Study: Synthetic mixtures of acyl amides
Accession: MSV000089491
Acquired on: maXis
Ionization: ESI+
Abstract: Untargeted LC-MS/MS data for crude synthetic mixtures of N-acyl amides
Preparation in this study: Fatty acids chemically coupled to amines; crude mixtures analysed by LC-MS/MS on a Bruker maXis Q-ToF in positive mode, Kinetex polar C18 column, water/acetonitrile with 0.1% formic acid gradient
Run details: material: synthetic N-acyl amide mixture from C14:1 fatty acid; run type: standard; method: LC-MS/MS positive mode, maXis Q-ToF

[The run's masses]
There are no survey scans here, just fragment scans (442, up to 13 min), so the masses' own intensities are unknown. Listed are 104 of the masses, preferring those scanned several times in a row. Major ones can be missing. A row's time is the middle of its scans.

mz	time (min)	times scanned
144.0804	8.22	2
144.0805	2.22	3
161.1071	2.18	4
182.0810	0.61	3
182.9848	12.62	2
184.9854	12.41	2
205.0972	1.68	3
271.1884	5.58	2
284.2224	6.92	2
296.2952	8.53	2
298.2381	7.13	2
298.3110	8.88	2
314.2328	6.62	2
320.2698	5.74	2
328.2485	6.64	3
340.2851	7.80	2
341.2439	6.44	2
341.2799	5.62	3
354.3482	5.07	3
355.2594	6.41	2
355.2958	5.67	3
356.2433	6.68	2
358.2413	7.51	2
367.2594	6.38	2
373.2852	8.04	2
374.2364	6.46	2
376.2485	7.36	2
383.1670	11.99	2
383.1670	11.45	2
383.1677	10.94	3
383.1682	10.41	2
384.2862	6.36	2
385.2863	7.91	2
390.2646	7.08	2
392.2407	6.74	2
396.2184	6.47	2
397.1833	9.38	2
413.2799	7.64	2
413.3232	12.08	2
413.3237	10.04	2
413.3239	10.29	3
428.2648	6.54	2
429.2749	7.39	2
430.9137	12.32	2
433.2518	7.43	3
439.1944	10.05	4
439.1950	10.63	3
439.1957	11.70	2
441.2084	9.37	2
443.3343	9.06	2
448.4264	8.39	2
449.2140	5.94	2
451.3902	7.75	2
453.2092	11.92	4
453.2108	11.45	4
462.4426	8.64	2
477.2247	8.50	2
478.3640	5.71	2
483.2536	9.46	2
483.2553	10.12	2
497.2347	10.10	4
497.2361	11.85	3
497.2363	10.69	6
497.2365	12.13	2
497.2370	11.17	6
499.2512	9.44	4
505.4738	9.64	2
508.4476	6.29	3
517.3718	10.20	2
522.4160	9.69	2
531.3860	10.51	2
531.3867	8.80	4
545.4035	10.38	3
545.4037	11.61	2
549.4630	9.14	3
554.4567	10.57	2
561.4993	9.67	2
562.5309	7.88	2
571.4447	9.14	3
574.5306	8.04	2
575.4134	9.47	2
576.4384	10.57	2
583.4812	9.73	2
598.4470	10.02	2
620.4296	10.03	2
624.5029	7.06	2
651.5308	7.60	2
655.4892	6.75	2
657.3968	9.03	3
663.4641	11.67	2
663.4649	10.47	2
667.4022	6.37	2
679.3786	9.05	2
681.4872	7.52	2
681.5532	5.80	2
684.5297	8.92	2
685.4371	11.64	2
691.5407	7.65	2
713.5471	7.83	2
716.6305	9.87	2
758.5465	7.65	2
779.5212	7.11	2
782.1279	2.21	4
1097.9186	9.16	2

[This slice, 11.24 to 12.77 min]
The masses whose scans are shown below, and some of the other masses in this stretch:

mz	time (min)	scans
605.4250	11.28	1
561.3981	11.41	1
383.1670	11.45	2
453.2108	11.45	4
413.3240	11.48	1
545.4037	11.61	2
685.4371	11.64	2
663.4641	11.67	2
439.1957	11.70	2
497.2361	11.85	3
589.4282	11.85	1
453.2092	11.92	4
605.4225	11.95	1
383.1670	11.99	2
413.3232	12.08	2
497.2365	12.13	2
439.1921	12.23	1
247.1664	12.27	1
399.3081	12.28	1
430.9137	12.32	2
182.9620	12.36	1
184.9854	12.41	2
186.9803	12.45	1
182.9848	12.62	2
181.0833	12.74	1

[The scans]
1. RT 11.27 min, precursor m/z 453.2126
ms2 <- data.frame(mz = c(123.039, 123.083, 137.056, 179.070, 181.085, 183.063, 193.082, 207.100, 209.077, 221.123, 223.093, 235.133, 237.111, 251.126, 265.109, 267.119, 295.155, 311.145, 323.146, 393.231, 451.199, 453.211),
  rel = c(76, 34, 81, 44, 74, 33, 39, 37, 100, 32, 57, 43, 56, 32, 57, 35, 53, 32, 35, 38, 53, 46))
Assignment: Ion formula probably C21H34NaO9+. This scan alone may not settle the call.

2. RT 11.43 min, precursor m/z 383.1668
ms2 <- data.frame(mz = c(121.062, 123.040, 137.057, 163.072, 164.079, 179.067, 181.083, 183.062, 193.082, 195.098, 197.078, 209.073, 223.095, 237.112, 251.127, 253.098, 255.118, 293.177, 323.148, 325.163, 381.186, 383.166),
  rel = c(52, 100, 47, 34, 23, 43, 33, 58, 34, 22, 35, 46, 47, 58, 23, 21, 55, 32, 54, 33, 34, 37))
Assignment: Ion C17H28NaO8+, likely [M+Na]+ of C17H28O8; structure open. (p = 0.87).
Annotated peaks:
- 383.166 C17H28NaO8+ (precursor)
- 323.148 C17H23O6+
- 251.127 C14H19O4+
- 237.112 C13H17O4+
- 223.095 C12H15O4+
- 197.078 C8H14NaO4+
- 195.098 C9H16NaO3+
- 193.082 C9H14NaO3+
- 183.062 C7H12NaO4+
- 181.083 C8H14NaO3+
- 179.067 C8H12NaO3+
- 163.072 C8H12NaO2+
- 137.057 C6H10NaO2+
- 121.062 C6H10NaO+

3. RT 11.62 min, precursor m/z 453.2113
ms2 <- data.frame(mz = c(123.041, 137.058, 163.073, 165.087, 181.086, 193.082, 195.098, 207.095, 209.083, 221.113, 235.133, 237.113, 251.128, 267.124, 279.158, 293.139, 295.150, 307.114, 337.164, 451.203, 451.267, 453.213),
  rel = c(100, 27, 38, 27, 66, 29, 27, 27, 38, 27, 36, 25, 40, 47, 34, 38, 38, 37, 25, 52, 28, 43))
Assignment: Ion formula probably C21H34NaO9+. This scan alone may not settle the call. (p = 0.67).
Annotated peaks:
- 453.213 C21H34NaO9+ (precursor)
- 337.164 C18H25O6+
- 307.114 C14H20NaO6+
- 295.150 C14H24NaO5+
- 293.139 C16H21O5+
- 279.158 C16H23O4+
- 251.128 C14H19O4+
- 237.113 C13H17O4+
- 235.133 C14H19O3+
- 195.098 C9H16NaO3+
- 193.082 C9H14NaO3+
- 181.086 C10H13O3+
- 163.073 C8H12NaO2+

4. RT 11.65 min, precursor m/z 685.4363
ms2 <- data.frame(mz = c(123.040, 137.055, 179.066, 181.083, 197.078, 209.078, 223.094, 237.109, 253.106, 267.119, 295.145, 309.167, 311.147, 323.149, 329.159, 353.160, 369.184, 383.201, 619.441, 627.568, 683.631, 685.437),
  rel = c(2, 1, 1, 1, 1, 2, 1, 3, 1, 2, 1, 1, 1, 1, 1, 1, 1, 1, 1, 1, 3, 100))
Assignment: The ion is C42H63NaO4P+. Another ion of the same compound would help confirm this.

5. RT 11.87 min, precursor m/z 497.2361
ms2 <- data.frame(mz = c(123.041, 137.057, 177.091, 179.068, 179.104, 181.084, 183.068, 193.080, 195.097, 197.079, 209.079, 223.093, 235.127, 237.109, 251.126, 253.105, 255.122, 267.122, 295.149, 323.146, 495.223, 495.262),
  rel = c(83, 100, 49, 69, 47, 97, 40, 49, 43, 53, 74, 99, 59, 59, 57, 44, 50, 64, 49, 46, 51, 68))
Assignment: Ion C23H38NaO10+, likely [M+Na]+ of C23H38O10; structure open. This scan alone may not settle the call. (p = 0.84).
Annotated peaks:
- 323.146 C15H24NaO6+
- 267.122 C14H19O5+
- 255.122 C13H19O5+
- 253.105 C11H18NaO5+
- 251.126 C12H20NaO4+
- 237.109 C11H18NaO4+
- 223.093 C10H16NaO4+
- 209.079 C11H13O4+
- 197.079 C10H13O4+
- 181.084 C8H14NaO3+
- 179.104 C9H16NaO2+
- 179.068 C8H12NaO3+
- 177.091 C11H13O2+
- 137.057 C6H10NaO2+

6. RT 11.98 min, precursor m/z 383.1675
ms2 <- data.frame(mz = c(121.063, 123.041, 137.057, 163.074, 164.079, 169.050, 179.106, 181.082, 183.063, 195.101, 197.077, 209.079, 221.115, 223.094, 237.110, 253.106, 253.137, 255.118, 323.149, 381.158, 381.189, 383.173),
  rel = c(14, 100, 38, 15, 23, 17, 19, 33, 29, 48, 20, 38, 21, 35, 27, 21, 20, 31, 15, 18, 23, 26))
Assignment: Ion C17H28NaO8+, likely [M+Na]+ of C17H28O8; structure open. (p = 0.86).
Annotated peaks:
- 323.149 C17H23O6+
- 255.118 C11H20NaO5+
- 253.106 C13H17O5+
- 237.110 C11H18NaO4+
- 223.094 C10H16NaO4+
- 221.115 C11H18NaO3+
- 209.079 C9H14NaO4+
- 195.101 C11H15O3+
- 183.063 C7H12NaO4+
- 181.082 C8H14NaO3+
- 179.106 C11H15O2+
- 137.057 C6H10NaO2+
- 121.063 C6H10NaO+

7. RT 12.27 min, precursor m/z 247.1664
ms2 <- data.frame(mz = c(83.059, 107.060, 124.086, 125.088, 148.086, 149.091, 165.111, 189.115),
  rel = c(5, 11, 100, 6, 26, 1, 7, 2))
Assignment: Ion formula probably C12H19N6+. (p = 0.74).
Annotated peaks:
- 148.086 C8H10N3+ loss of C4H9N3
- 124.086 C6H10N3+
- 107.060 C6H7N2+
- 83.059 C4H7N2+

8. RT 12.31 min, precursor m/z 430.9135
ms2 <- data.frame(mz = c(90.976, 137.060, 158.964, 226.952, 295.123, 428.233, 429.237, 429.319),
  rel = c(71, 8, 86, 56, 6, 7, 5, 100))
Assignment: Likely salt cluster ion. (p = 0.80)

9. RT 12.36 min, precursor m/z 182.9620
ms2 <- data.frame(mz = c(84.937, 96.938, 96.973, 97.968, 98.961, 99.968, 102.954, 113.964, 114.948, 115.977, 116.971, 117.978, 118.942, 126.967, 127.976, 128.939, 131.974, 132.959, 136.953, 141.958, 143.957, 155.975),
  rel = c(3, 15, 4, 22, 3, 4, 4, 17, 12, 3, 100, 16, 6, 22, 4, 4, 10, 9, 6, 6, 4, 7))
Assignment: Likely inorganic or metal-containing ion. (p = 0.80)

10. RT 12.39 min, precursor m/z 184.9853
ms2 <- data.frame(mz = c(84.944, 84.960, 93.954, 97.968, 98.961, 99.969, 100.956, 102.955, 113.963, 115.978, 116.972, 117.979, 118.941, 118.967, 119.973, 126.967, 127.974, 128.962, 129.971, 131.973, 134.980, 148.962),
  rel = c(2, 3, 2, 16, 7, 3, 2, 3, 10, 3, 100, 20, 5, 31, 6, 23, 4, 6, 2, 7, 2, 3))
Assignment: Likely inorganic or metal-containing ion. (p = 0.80)

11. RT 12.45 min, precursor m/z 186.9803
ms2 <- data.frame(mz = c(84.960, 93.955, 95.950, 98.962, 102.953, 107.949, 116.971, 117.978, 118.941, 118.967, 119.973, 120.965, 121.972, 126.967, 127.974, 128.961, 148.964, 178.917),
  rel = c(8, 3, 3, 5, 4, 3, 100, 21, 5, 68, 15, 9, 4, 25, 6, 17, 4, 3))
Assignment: Likely inorganic or metal-containing ion. (p = 0.80)

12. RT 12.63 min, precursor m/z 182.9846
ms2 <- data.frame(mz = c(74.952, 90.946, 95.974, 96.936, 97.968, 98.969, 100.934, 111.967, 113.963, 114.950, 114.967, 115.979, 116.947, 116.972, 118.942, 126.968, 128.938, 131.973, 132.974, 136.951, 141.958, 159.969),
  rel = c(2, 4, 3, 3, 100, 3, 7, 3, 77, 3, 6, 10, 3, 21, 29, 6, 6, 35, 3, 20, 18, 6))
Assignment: Likely inorganic or metal-containing ion. (p = 0.80)

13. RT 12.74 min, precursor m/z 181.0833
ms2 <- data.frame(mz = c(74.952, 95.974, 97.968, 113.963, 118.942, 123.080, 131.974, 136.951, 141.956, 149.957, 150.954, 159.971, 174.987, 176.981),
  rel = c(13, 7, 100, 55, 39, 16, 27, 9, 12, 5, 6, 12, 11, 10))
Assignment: Likely inorganic or metal-containing ion. (p = 0.80)

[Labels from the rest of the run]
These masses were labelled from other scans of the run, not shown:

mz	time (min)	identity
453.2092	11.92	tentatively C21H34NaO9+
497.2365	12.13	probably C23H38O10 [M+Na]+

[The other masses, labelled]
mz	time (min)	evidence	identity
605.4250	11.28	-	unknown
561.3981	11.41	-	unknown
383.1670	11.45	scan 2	probably C17H28O8 [M+Na]+
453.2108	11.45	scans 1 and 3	tentatively C21H34NaO9+
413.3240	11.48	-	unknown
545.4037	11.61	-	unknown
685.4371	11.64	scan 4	probably C42H63NaO4P+
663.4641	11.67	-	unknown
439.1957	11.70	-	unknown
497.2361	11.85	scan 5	probably C23H38O10 [M+Na]+
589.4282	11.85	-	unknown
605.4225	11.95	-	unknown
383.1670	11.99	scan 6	probably C17H28O8 [M+Na]+
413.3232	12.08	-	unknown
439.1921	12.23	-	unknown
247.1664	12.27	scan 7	tentatively C12H19N6+
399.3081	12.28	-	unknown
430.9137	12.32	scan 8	probably a salt cluster ion
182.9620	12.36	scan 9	probably an inorganic or metal-containing ion
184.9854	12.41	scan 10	probably an inorganic or metal-containing ion
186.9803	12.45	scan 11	probably an inorganic or metal-containing ion
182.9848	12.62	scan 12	probably an inorganic or metal-containing ion
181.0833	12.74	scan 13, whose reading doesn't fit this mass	unknown